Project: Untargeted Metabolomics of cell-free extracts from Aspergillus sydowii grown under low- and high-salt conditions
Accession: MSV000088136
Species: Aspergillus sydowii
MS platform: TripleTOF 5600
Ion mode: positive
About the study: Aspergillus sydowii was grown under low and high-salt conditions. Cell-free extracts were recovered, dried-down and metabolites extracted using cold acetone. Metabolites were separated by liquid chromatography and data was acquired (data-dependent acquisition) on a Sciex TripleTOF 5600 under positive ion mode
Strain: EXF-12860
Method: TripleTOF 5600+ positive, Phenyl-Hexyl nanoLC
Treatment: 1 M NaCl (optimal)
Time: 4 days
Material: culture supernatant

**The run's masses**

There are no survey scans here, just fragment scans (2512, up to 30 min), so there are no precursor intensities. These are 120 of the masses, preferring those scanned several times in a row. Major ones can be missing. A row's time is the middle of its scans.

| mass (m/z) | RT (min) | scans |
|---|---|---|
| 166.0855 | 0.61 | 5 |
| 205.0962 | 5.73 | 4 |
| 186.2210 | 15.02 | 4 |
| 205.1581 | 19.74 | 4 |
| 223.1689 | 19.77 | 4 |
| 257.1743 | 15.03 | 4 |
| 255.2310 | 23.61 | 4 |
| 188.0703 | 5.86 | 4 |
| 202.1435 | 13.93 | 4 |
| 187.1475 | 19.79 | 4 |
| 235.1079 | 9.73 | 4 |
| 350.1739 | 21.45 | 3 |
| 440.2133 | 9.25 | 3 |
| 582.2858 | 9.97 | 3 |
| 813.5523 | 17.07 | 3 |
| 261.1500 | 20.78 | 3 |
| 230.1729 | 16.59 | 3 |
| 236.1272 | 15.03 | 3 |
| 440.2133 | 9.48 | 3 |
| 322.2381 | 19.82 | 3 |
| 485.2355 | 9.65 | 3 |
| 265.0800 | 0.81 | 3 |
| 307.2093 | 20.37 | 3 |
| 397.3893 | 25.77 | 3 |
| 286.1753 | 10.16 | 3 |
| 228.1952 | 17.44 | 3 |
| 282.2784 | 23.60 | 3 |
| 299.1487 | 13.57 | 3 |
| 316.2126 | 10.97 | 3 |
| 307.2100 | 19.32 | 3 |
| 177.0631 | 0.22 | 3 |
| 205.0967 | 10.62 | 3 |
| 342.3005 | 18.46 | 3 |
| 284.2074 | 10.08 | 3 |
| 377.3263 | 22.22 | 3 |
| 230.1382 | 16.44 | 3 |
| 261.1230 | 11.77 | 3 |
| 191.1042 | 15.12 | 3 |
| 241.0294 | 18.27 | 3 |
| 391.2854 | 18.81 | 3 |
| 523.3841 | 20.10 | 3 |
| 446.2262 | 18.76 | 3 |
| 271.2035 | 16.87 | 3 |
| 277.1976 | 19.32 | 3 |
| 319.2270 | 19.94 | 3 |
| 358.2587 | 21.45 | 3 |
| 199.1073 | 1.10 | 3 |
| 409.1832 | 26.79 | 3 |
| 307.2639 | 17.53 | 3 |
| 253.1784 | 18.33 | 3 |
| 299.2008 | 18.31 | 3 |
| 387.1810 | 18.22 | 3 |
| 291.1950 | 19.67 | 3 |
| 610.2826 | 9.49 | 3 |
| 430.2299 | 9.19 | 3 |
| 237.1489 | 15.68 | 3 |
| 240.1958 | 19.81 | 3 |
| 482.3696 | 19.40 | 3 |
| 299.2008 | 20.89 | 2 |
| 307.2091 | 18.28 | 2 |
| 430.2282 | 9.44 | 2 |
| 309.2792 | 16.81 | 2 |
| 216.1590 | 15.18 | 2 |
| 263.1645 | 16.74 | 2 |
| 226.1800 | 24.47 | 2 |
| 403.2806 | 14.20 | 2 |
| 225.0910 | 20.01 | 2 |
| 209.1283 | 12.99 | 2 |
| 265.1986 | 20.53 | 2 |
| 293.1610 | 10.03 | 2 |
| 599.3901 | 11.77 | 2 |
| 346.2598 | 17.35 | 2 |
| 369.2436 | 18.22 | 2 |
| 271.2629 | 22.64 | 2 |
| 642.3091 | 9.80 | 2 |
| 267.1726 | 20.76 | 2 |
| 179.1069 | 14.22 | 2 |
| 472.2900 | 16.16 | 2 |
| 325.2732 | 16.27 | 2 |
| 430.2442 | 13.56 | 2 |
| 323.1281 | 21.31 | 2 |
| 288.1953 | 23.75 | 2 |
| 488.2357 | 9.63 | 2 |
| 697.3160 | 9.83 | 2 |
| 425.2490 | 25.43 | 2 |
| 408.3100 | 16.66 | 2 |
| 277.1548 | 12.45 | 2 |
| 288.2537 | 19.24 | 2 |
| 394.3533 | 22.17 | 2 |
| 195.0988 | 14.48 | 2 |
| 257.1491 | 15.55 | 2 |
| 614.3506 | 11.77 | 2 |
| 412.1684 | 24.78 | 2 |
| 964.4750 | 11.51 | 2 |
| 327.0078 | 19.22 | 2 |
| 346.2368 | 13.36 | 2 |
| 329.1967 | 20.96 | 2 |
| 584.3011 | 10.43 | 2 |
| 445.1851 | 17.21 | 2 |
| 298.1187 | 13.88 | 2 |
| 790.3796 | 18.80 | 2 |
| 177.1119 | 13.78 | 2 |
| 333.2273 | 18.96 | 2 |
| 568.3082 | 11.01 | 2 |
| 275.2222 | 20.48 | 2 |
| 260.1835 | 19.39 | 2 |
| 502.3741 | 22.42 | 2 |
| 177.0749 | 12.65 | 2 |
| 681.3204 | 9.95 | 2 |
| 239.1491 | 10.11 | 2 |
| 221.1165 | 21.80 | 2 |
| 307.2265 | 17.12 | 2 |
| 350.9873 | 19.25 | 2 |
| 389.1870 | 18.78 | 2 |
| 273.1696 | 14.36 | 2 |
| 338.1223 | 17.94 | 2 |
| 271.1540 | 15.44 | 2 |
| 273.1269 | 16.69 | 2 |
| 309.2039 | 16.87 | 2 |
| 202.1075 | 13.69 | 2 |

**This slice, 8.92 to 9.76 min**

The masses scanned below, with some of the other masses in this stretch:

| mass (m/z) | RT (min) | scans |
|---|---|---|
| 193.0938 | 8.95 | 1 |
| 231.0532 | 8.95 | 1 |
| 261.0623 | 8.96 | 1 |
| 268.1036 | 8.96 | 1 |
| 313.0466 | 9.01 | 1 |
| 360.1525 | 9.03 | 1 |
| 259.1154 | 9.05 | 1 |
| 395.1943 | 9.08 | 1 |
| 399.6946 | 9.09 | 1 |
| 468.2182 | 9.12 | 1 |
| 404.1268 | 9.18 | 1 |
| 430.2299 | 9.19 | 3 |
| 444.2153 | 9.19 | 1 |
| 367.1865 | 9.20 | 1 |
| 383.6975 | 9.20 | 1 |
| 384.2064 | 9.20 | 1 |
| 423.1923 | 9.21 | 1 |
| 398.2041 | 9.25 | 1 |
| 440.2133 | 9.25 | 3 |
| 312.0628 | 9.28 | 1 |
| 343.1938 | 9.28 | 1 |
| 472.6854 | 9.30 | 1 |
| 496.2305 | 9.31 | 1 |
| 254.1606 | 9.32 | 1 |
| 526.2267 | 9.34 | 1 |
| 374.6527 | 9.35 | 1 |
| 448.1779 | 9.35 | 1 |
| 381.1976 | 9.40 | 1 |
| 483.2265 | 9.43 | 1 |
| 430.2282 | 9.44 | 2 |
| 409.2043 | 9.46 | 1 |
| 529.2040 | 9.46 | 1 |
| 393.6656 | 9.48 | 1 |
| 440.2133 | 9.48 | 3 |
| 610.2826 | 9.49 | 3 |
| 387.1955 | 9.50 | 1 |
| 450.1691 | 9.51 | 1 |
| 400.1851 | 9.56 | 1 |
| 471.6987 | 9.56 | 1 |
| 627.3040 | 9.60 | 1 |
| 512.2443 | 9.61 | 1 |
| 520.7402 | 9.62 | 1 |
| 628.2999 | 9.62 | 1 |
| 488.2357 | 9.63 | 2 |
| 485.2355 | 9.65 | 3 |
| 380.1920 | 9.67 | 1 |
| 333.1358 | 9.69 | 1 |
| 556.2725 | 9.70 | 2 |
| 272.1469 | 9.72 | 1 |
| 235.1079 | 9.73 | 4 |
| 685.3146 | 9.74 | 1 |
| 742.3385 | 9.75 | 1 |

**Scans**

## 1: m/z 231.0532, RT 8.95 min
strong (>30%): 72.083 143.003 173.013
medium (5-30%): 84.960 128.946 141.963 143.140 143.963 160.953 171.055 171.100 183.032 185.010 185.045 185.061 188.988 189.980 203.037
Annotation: Formula: undetermined. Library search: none.

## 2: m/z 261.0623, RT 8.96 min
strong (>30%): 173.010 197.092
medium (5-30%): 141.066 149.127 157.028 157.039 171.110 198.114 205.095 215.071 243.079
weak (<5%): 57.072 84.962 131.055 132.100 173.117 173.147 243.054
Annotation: Formula candidates: C9H14N2O5P+, score 0.31. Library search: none.

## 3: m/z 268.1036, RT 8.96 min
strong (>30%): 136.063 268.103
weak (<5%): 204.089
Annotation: Ion C10H14N5O4+, likely [M+H]+ of C10H13N5O4; structure open. This scan alone may not settle the call.
Assigned peaks:
  136.063: C5H6N5+
  268.103: precursor
Candidates for C10H13N5O4 [M+H]+, with the chance of each:
  12% 2-(6-aminopurin-9-yl)-5-methoxyoxolane-3,4-diol, COC1OC(n2cnc3c(N)ncnc32)C(O)C1O
  4% Adenosine, Nc1ncnc2c1ncn2C1OC(CO)C(O)C1O
  3% 2-(hydroxymethyl)-5-(2-imino-1H-purin-9-yl)oxolane-3,4-diol, N=c1nc2c(c[nH]1)ncn2C1OC(CO)C(O)C1O
  81% something else

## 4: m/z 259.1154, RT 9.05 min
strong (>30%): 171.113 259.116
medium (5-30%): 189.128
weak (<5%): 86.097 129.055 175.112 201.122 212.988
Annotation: Ion formula probably C10H20NaO6+. This ion alone may not settle the call. Much of the strong signal is not assigned to this ion.

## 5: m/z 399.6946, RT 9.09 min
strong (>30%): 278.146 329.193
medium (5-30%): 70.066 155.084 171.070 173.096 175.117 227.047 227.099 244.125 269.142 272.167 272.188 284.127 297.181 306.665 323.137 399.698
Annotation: Fragments with one fitting formula: 70.066 C4H8N+. Formula: undetermined. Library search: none.

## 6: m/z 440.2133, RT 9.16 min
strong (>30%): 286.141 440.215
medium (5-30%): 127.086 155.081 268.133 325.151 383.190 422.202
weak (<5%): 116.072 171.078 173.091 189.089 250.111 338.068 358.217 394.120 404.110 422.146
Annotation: Tentatively NCC(=O)N1CCCC1C(=O)N1CC(O)CC1C(=O)NCC(=O)N1CCCC1C(=O)O or a related isomer (C19H29N5O7, [M+H]+).
Assigned peaks:
  116.072: C5H10NO2+
  127.086: C6H11N2O+
  155.081: C7H11N2O2+
  171.078: C7H11N2O3+
  173.091: C7H13N2O3+
  268.133: C17H18NO2+
  286.141: C12H20N3O5+
  325.151: C14H21N4O5+
  383.190: C17H27N4O6+ (loss of C2H3NO)
  422.202: C19H28N5O6+ (loss of H2O)
  440.215: precursor

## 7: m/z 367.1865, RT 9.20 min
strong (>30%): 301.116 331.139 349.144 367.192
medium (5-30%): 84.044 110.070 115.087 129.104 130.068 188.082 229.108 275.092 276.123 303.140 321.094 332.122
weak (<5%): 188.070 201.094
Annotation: Losses from the precursor: C3H9NO2 to 276.123. Fragments with one fitting formula: 129.104 C6H13N2O+, 115.087 C5H11N2O+. Formula: undetermined. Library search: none.

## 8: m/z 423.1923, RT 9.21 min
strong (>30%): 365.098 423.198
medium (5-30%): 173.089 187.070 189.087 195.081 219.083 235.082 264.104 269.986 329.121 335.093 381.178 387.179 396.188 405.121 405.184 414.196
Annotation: Losses from the precursor: H2O to 405.184. Formula: undetermined. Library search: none.

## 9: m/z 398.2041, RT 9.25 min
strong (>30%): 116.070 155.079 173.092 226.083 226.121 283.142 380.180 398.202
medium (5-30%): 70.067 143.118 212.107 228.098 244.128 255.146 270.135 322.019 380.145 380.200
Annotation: Ion formula probably C17H28N5O6+.
Assigned peaks:
  116.070: C5H10NO2+
  143.118: C7H15N2O+
  173.092: C7H13N2O3+
  212.107: C14H14NO+
  226.083: C9H12N3O4+
  228.098: C9H14N3O4+
  255.146: C11H19N4O3+
  283.142: C12H19N4O4+
  398.202: precursor
Candidates for C17H27N5O6 [M+H]+, with the chance of each:
  12% CC(NC(=O)C1CCCN1C(=O)CN)C(=O)NCC(=O)N1CCCC1C(=O)O
  5% NC(=O)CCC(NC(=O)C1CCCN1)C(=O)NCC(=O)N1CCCC1C(=O)O (in silico)
  83% something else

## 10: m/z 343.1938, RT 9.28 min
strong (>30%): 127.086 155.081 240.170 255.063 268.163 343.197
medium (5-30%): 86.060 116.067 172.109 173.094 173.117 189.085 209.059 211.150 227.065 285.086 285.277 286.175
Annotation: Losses from the precursor: C2H5NO2 to 268.163, C5H8O4 to 211.150. Fragments with one fitting formula: 86.060 C4H8NO+. Formula: undetermined. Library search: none.

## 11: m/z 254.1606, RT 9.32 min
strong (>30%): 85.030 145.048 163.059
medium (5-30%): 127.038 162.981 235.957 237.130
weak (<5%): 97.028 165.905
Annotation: Ion formula probably C10H24NO6+. Much of the strong signal is not assigned to this ion.

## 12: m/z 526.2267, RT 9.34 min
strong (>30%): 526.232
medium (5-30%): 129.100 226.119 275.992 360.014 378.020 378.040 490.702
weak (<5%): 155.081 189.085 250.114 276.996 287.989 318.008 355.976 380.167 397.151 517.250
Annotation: Losses from the precursor: C6H10O4 to 380.167. Formula: undetermined. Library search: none.

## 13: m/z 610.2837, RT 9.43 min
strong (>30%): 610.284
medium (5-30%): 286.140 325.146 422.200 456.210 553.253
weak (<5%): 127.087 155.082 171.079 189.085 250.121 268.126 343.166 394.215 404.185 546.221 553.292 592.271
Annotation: Tentatively NCC(=O)N1CCCC1C(=O)N1CC(O)CC1C(=O)NCC(=O)N1CCCC1C(=O)N1CC(O)CC1C(=O)NCC(=O)O or a related isomer (C26H39N7O10, [M+H]+).
Assigned peaks:
  127.087: C6H11N2O+
  155.082: C7H11N2O2+
  268.126: C7H18N5O6+
  343.166: C19H23N2O4+
  394.215: C23H28N3O3+
  546.221: C25H32N5O9+
  553.253: C25H37N4O10+ (loss of CH3N3)
  592.271: C26H38N7O9+ (loss of H2O)
  610.284: precursor

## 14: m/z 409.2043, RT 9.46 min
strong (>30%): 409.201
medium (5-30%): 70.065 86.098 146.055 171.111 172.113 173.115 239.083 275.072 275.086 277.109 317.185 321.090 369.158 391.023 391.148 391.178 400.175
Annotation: Fragments with one fitting formula: 86.098 C5H12N+, 70.065 C4H8N+. Often a marker: 86.098 (leucine or isoleucine immonium), 70.065 (proline immonium); isomers are possible. Formula: undetermined. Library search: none.

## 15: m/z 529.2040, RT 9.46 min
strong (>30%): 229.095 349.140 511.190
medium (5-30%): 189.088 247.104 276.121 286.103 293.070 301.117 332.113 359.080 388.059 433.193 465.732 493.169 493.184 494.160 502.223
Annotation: Losses from the precursor: 2 H2O to 493.184, C6H12O6 to 349.140. Formula: undetermined. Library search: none.

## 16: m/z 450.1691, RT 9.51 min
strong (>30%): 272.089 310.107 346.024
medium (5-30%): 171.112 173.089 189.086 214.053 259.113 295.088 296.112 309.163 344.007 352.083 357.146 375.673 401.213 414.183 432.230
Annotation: Formula: undetermined. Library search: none.

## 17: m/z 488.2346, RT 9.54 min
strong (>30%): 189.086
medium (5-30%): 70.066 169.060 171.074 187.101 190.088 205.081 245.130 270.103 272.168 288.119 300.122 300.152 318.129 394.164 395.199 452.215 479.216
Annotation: Fragments with one fitting formula: 70.066 C4H8N+. Formula: undetermined. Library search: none.

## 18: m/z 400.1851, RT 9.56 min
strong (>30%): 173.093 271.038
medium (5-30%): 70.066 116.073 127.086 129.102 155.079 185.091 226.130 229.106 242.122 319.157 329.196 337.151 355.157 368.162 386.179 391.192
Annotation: Losses from the precursor: CH4O to 368.162. Fragments with one fitting formula: 70.066 C4H8N+. Often a marker: 70.066 (proline immonium); isomers are possible. Formula: undetermined. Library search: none.

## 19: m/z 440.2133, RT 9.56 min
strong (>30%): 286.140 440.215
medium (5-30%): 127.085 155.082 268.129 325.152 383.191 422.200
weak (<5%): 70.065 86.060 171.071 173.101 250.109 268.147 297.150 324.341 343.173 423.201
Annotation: Ion C19H30N5O7+, likely [M+H]+ of C19H29N5O7; structure open.
Assigned peaks:
  86.060: C4H8NO+
  155.082: C7H11N2O2+
  250.109: C13H16NO4+
  268.129: C12H18N3O4+
  268.147: C16H18N3O+
  286.140: C12H20N3O5+
  325.152: C14H21N4O5+
  383.191: C17H27N4O6+ (loss of C2H3NO)
  422.200: C19H28N5O6+ (loss of H2O)
  440.215: precursor
Candidates for C19H29N5O7 [M+H]+, with the chance of each:
  44% NCC(=O)N1CCCC1C(=O)N1CC(O)CC1C(=O)NCC(=O)N1CCCC1C(=O)O
  56% something else

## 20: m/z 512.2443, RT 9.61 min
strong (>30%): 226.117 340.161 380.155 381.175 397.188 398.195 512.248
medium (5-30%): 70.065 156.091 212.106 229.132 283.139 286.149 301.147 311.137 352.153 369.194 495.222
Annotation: Losses from the precursor: NH3 to 495.222. Fragments with one fitting formula: 70.065 C4H8N+. Formula candidates: C23H39NNaO10+, score 0.15. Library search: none.

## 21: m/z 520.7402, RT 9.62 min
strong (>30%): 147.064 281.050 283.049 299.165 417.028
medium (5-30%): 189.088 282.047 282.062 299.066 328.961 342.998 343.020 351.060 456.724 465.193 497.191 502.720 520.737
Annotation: Losses from the precursor: CH2O2 + H2O to 456.724. Formula: undetermined. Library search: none.

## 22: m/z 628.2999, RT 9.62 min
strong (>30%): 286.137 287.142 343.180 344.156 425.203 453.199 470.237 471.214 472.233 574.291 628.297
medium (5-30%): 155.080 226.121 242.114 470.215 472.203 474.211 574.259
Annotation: Ion formula probably C26H42N7O11+. This ion alone may not settle the call.
Assigned peaks:
  470.215: C21H32N3O9+
  574.259: C26H36N7O8+ (loss of 3 H2O)
  628.297: precursor

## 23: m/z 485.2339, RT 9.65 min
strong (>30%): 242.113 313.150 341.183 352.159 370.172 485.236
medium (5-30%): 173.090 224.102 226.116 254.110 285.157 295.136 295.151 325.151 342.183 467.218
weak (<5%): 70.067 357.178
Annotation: Ion C20H33N6O8+, likely [M+H]+ of C20H32N6O8; structure open. Class: Polypeptides.
Assigned peaks:
  70.067: C4H8N+
  242.113: C10H16N3O4+
  254.110: C6H16N5O6+
  325.151: C14H21N4O5+
  341.183: C15H25N4O5+
  342.183: C19H24N3O3+
  357.178: C15H25N4O6+
  370.172: C15H24N5O6+
  485.236: precursor
Candidates for C20H32N6O8 [M+H]+, with the chance of each:
  22% CC(NC(=O)C1CCCN1C(=O)CNC(=O)C(N)CO)C(=O)NCC(=O)N1CCCC1C(=O)O (in silico)
  78% something else

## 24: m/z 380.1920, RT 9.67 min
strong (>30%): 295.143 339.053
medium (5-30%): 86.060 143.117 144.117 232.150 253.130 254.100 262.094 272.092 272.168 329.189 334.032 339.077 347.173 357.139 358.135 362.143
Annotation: Fragments with one fitting formula: 86.060 C4H8NO+. Formula: undetermined. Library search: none.

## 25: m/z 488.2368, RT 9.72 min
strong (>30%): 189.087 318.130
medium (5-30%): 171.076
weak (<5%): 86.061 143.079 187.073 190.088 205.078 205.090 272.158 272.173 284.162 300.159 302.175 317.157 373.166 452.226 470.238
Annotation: Formula candidates: C23H35N3NaO7+, score 0.15. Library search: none.

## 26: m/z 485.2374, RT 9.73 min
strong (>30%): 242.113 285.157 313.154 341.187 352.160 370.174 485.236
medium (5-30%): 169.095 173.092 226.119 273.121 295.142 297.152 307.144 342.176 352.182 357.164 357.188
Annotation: Ion C20H33N6O8+, likely [M+H]+ of C20H32N6O8; structure open. Class: Polypeptides. This scan alone may not settle the call.
Assigned peaks:
  173.092: C7H13N2O3+
  226.119: C10H16N3O3+
  242.113: C10H16N3O4+
  273.121: C10H17N4O5+
  342.176: C14H24N5O5+
  352.182: C12H26N5O7+
  370.174: C15H24N5O6+
  485.236: precursor
Candidates for C20H32N6O8 [M+H]+, with the chance of each:
  18% CC(NC(=O)C1CCCN1C(=O)CNC(=O)C(N)CO)C(=O)NCC(=O)N1CCCC1C(=O)O (in silico)
  82% something else

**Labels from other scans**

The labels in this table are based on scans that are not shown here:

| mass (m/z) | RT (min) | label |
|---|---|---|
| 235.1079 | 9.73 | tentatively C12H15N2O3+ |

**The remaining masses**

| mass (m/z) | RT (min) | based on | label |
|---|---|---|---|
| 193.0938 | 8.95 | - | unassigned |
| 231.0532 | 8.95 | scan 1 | unassigned |
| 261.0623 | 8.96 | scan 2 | unassigned |
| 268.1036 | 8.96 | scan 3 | probably C10H13N5O4 [M+H]+ |
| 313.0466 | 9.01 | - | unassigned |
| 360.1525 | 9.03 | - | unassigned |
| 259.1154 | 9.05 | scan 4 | tentatively C10H20NaO6+ (the spectrum may be mixed) |
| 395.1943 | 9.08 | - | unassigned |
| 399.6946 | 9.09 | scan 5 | unassigned |
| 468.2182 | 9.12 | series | probably a PEG-type polymer or detergent, one of a series 44.026 Da apart in neutral mass |
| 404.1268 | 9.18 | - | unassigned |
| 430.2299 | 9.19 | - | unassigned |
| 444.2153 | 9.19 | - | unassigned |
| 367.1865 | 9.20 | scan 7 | unassigned |
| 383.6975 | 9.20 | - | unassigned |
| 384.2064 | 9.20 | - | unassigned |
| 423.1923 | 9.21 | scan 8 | unassigned |
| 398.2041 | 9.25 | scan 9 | tentatively C17H28N5O6+ |
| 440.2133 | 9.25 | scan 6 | tentatively NCC(=O)N1CCCC1C(=O)N1CC(O)CC1C(=O)NCC(=O)N1CCCC1C(=O)O or an isomer, C19H29N5O7 [M+H]+ |
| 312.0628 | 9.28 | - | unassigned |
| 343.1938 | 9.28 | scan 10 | unassigned |
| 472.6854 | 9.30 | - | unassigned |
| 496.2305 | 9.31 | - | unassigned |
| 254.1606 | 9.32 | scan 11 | tentatively C10H24NO6+ (the spectrum may be mixed) |
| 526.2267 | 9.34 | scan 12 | unassigned |
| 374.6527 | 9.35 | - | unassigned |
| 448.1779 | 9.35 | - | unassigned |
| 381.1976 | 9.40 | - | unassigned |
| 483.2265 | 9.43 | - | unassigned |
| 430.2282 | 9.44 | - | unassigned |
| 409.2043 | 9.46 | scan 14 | unassigned |
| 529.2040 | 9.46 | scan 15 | unassigned |
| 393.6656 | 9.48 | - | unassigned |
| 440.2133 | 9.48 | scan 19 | probably C19H29N5O7 [M+H]+ |
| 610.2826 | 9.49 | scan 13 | tentatively NCC(=O)N1CCCC1C(=O)N1CC(O)CC1C(=O)NCC(=O)N1CCCC1C(=O)N1CC(O)CC1C(=O)NCC(=O)O or an isomer, C26H39N7O10 [M+H]+ |
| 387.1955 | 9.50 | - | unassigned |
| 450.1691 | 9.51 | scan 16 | unassigned |
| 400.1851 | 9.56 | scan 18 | unassigned |
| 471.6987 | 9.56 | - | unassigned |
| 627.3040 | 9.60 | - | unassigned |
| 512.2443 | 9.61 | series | probably a PEG-type polymer or detergent, one of a series 44.026 Da apart in neutral mass |
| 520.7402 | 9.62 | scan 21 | unassigned |
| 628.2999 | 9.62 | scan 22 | tentatively C26H42N7O11+ |
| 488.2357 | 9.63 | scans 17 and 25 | unassigned |
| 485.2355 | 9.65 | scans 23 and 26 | probably C20H32N6O8 [M+H]+ |
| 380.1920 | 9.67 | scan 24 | unassigned |
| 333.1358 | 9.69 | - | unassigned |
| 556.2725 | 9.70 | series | probably a PEG-type polymer or detergent, one of a series 44.026 Da apart in neutral mass |
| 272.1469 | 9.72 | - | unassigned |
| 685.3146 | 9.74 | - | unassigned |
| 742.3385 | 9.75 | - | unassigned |